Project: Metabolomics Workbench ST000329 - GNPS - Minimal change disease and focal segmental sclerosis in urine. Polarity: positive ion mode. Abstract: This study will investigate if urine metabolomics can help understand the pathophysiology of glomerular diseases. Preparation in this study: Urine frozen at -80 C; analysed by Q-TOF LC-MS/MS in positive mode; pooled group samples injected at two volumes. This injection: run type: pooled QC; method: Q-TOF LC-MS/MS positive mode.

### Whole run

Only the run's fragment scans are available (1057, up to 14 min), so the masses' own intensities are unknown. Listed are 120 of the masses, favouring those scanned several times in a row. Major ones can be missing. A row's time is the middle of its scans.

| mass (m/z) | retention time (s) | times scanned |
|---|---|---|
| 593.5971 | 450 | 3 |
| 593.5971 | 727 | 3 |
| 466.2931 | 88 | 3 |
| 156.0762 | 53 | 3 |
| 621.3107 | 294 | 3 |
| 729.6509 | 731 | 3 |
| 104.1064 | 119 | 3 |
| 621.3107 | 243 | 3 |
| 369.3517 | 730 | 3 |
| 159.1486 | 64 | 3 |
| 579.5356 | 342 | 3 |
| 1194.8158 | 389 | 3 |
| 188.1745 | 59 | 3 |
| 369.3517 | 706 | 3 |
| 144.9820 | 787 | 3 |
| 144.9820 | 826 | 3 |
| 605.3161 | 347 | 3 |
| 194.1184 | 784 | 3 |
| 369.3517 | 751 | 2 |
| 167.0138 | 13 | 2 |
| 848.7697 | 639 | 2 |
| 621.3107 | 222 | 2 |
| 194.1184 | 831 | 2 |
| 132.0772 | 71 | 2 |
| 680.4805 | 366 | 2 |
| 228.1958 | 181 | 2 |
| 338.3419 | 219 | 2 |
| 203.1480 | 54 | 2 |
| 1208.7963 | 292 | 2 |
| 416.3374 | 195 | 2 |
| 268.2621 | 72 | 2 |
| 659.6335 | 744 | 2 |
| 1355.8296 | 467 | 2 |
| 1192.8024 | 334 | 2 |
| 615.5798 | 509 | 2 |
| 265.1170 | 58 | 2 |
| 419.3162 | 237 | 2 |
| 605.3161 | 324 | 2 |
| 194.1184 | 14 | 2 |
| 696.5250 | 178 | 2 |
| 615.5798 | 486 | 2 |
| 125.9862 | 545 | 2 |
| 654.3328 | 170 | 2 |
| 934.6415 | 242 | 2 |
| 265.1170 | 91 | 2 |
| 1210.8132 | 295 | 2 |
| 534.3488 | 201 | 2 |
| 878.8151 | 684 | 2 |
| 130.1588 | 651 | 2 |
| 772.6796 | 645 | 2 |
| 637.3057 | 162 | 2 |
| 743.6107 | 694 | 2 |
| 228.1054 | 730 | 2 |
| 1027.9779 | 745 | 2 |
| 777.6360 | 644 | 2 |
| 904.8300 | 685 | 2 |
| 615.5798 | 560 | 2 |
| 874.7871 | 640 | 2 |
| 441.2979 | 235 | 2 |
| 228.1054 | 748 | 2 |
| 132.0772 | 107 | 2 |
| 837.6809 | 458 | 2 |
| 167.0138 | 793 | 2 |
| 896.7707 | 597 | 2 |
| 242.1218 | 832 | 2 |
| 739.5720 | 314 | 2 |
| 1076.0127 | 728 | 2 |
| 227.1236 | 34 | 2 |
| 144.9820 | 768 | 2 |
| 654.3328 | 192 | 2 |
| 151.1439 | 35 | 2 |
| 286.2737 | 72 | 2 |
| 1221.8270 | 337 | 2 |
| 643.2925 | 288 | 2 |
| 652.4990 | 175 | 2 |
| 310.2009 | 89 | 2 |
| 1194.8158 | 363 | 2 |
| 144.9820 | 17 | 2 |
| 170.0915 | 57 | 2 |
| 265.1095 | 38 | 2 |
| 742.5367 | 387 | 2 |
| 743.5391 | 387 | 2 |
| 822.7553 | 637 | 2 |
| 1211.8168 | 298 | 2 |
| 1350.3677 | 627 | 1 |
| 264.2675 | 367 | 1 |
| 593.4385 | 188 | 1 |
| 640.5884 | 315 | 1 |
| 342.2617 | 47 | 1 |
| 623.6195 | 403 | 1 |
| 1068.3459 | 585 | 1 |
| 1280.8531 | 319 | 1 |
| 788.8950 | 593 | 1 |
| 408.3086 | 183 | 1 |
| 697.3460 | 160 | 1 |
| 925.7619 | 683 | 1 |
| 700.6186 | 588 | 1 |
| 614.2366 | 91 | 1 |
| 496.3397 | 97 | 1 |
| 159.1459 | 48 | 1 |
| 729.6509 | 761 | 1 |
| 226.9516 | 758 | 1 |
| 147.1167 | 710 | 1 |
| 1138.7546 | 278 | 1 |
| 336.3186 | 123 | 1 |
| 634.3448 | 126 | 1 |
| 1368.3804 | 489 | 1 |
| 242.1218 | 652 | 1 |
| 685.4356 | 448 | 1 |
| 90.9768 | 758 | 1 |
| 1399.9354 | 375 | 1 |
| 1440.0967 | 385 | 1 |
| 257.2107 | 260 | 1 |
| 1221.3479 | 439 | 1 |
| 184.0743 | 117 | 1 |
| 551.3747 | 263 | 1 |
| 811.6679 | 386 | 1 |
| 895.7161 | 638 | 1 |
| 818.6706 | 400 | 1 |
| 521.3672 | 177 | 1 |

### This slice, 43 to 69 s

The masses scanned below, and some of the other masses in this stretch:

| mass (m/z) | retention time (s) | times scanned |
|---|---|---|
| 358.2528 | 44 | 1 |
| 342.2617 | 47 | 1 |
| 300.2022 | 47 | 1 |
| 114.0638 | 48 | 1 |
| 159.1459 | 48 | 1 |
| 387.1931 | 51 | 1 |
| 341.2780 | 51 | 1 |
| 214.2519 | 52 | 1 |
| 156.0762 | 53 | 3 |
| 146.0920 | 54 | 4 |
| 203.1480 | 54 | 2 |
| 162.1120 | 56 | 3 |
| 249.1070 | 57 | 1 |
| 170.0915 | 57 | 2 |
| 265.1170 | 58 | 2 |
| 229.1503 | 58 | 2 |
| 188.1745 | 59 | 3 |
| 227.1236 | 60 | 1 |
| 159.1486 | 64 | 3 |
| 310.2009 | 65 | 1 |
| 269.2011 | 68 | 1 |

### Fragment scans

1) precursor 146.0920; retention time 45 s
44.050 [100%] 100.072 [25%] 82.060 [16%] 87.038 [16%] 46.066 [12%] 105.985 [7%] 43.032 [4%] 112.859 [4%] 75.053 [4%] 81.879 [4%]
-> Best ion formula, uncertain: C5H12N3O2+. Estimated probability 0.68.
Assigned peaks: 46.066 C2H8N+; 44.050 C2H6N+

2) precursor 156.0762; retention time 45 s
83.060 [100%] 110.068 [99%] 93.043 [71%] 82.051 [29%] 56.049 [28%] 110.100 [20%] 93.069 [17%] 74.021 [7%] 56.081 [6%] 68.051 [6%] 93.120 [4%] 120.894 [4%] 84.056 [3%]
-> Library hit: histidine; C6H9N3O2; [M+H]+; NC(Cc1cnc[nH]1)C(=O)O. A positional isomer or stereoisomer could give the same spectrum.
Assigned peaks: 93.043 C5H5N2+ loss of CH5NO2; 83.060 C4H7N2+ loss of C2H3NO2; 56.049 C3H6N+

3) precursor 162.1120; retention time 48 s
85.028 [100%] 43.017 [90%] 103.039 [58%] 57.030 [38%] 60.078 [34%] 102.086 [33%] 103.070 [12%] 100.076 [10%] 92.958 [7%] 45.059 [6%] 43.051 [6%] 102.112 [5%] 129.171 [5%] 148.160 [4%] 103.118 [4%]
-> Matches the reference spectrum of Carnitine. Formula C7H15NO3, ion [M+H]+, structure C(O)(CC(=O)[O-])C[N+](C)(C)C.
Assigned peaks: 103.039 C4H7O3+ loss of C3H9N; 85.028 C4H5O2+ acylcarnitine marker; 43.017 C2H3O+

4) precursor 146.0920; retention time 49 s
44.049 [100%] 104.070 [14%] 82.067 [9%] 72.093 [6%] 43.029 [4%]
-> Ion C5H12N3O2+, likely [M+H]+ of C5H11N3O2; structure open. Estimated probability 0.96.
Ranked candidates for C5H11N3O2 [M+H]+: 0.13 Creatine methyl ester, COC(=O)CN(C)C(=N)N; 0.07 3-[carbamimidoyl(methyl)amino]propanoic acid, CN(CCC(=O)O)C(=N)N; 0.80 none of these
Assigned peaks: 104.070 C4H10NO2+ loss of CH2N2; 44.049 C2H6N+

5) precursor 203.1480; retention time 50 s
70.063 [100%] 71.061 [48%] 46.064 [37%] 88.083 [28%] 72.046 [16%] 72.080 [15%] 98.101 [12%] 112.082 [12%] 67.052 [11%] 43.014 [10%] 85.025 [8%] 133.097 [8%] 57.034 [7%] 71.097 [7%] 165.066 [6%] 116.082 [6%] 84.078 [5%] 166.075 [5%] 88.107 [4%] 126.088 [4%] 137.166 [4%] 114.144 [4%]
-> Best ion formula, uncertain: C8H19N4O2+. This spectrum alone may not be enough to confirm it. Some main peaks are unassigned, so the spectrum may be mixed.

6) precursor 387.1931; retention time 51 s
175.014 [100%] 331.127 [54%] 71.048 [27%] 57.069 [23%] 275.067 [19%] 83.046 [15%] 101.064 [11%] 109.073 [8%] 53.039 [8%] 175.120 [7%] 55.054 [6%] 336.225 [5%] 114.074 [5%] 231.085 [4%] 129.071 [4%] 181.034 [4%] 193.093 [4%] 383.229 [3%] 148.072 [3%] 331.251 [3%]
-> Best ion formula, uncertain: C21H27N2O5+. Estimated probability 0.75.
Assigned peaks: 331.127 C17H19N2O5+ loss of C4H8; 275.067 C13H11N2O5+; 71.048 C4H7O+; 57.069 C4H9+; 55.054 C4H7+; 53.039 C4H5+

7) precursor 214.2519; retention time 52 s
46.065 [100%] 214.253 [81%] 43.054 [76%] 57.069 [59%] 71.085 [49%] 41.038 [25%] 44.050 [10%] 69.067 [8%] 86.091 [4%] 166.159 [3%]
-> [M+H]+ of C14H31N: N,N-Dimethyldodecylamine, CCCCCCCCCCCCN(C)C, or an isomer much like it. Estimated probability 1.00.
Assigned peaks: 214.253 C14H32N+ (precursor); 71.085 C5H11+; 57.069 C4H9+; 46.065 C2H8N+; 44.050 C2H6N+; 43.054 C3H7+; 41.038 C3H5+

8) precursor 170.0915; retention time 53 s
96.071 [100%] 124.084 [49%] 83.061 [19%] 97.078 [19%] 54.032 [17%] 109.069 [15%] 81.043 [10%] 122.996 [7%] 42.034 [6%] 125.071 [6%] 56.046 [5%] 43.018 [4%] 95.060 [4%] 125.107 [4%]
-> By mass alone: 83.061 C4H7N2+, 42.034 C2H4N+.

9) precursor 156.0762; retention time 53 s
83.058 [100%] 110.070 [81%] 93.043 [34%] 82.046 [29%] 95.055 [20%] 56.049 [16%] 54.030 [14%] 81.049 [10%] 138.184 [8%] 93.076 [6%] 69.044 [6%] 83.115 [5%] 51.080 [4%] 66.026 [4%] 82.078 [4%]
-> The ion is C6H10N3O2+. This scan alone may not settle the call. Some main peaks are unassigned, so the spectrum may be mixed.

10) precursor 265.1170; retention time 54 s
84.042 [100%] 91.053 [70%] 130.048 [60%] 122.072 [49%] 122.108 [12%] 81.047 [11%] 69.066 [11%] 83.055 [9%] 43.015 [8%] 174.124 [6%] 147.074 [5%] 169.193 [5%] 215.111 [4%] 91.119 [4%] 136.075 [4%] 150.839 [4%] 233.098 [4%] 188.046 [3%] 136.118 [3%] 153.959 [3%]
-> The ion is C13H17N2O4+. Estimated probability 0.94. Likely class: Carboxylic acids and derivatives. This scan alone may not settle the call.
Assigned peaks: 130.048 C5H8NO3+; 91.053 C7H7+

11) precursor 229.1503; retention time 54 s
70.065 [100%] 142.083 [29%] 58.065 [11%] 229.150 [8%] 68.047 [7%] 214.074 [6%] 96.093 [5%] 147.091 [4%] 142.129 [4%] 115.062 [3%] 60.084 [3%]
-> Not annotated.

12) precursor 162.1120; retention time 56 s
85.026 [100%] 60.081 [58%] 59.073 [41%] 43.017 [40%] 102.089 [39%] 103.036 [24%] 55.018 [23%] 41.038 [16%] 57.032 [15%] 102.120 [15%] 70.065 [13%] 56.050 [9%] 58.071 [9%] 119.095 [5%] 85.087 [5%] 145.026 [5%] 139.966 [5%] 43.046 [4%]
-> Best ion formula, uncertain: C7H16NO3+. This spectrum alone may not be enough to confirm it. Some main peaks are unassigned, so the spectrum may be mixed.

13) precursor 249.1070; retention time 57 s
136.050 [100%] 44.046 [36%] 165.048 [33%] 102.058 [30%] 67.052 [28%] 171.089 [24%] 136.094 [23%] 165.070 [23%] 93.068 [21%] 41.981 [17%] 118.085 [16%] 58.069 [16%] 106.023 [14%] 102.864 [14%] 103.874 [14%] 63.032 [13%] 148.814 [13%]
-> The ion is C8H14N6NaO2+. This ion alone may not settle the call. Estimated probability 0.94.
Assigned peaks: 136.050 C6H6N3O+

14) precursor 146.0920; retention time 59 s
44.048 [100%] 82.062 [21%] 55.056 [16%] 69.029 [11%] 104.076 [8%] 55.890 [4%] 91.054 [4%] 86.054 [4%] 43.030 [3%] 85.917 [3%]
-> Ion C5H12N3O2+, likely [M+H]+ of C5H11N3O2; structure open. Estimated probability 0.70.
Assigned peaks: 44.048 C2H6N+

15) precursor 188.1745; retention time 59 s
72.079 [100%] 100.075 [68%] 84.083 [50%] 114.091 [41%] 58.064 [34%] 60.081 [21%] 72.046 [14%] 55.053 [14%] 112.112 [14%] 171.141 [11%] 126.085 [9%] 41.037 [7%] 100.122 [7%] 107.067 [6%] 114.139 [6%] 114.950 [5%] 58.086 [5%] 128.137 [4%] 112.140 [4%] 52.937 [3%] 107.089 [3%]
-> The ion is C9H22N3O+. This scan alone may not settle the call. Some main peaks are unassigned, so the spectrum may be mixed.

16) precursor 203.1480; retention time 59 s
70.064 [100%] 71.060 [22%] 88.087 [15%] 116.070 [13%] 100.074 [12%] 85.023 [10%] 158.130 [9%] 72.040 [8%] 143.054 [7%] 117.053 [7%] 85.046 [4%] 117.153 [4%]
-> By mass alone: 116.070 C5H10NO2+, 71.060 C3H7N2+, 70.064 C4H8N+. Often a marker: 70.064 (proline immonium); isomers are possible.

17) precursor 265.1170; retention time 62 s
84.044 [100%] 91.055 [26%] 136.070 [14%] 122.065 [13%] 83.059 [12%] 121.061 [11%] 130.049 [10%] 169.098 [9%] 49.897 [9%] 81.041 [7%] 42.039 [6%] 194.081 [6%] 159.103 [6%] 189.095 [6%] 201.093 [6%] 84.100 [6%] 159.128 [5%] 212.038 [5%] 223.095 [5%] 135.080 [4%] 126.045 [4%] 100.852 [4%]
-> [M+H]+ of C13H16N2O4; a weak lead is Phenylacetylglutamine, NC(=O)CCC(NC(=O)Cc1ccccc1)C(=O)O or something close to it. Estimated probability 0.60.
Ranked candidates for C13H16N2O4 [M+H]+: 0.39 Phenylacetylglutamine, NC(=O)CCC(NC(=O)Cc1ccccc1)C(=O)O; 0.61 none of these
Assigned peaks: 223.095 C12H15O4+ loss of CH2N2; 194.081 C10H12NO3+ loss of C3H5NO; 169.098 C8H13N2O2+ loss of C5H4O2; 135.080 C9H11O+; 130.049 C5H8NO3+; 121.061 C3H9N2O3+; 91.055 C7H7+; 84.044 C4H6NO+; 83.059 C4H7N2+

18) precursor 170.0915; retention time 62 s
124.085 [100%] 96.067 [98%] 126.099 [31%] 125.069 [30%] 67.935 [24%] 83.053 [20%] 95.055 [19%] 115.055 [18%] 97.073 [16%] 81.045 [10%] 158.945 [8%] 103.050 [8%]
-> Losses from the precursor: CH3NO to 125.069, CH2O2 to 124.085. By mass alone: 81.045 C4H5N2+.

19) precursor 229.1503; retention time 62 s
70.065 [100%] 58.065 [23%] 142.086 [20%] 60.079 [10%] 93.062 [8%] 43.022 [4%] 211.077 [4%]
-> By mass alone: 58.065 C3H8N+.

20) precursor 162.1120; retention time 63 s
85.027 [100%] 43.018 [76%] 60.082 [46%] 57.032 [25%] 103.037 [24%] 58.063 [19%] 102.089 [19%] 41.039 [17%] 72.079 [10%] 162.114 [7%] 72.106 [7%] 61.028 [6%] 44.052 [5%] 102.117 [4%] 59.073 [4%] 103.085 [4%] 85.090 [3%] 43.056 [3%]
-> The ion is C7H16NO3+. This scan alone may not settle the call. Estimated probability 0.98.
Assigned peaks: 85.027 C4H5O2+; 61.028 C2H5O2+; 60.082 C3H10N+; 43.018 C2H3O+; 41.039 C3H5+

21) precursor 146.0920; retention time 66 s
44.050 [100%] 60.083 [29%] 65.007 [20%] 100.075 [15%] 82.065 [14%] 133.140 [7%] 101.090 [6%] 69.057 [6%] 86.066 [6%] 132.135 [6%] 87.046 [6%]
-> Best ion formula, uncertain: C5H12N3O2+. Estimated probability 0.51.
Ranked candidates for C5H11N3O2 [M+H]+: 0.10 5-azidopentane-1,2-diol, [N-]=[N+]=NCCCC(O)CO; 0.90 none of these
Assigned peaks: 44.050 C2H6N+

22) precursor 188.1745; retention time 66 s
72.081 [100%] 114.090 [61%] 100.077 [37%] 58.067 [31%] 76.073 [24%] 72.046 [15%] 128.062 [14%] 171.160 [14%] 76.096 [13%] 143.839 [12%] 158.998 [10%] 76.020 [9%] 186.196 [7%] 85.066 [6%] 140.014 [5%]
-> Ion C9H22N3O+, likely [M+H]+ of C9H21N3O; structure open.

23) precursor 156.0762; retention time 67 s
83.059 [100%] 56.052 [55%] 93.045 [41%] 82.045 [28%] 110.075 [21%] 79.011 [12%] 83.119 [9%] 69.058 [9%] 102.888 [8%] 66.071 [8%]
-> [M+H]+ of C6H9N3O2; best candidate, uncertain: histidine, NC(Cc1c[nH]cn1)C(=O)O. Estimated probability 0.68.
Ranked candidates for C6H9N3O2 [M+H]+: 0.68 histidine, NC(Cc1c[nH]cn1)C(=O)O; 0.32 none of these
Assigned peaks: 93.045 C5H5N2+ loss of CH5NO2; 83.059 C4H7N2+ loss of C2H3NO2

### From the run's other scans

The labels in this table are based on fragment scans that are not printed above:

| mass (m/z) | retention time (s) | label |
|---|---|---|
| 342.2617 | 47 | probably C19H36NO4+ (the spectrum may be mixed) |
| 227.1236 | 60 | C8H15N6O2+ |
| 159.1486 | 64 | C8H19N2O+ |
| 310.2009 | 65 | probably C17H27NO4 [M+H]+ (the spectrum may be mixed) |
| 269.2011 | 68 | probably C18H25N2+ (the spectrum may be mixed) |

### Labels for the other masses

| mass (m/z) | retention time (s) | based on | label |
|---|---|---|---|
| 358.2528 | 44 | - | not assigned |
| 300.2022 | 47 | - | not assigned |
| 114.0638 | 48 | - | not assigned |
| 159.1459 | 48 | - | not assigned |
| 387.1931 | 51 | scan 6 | tentatively C21H27N2O5+ |
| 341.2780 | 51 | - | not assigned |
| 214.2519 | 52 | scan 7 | N,N-Dimethyldodecylamine or an isomer, C14H31N [M+H]+, usually a lab contaminant |
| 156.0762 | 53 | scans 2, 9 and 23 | putatively histidine, C6H9N3O2 [M+H]+ |
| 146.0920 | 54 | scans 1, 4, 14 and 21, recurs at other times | probably C5H11N3O2 [M+H]+ (perhaps background, or a peak's tail) |
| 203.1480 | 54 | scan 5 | tentatively C8H19N4O2+ (the spectrum may be mixed) |
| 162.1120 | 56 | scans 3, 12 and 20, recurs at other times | putatively Carnitine, C7H15NO3 [M+H]+ (perhaps background, or a peak's tail) |
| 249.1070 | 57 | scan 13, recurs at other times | probably C8H14N6NaO2+ (perhaps background, or a peak's tail) |
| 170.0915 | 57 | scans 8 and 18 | not assigned |
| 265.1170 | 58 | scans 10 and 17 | tentatively Phenylacetylglutamine or an isomer, C13H16N2O4 [M+H]+ |
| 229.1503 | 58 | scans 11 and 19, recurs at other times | not assigned (perhaps background, or a peak's tail) |
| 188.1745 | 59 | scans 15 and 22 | probably C9H21N3O [M+H]+ |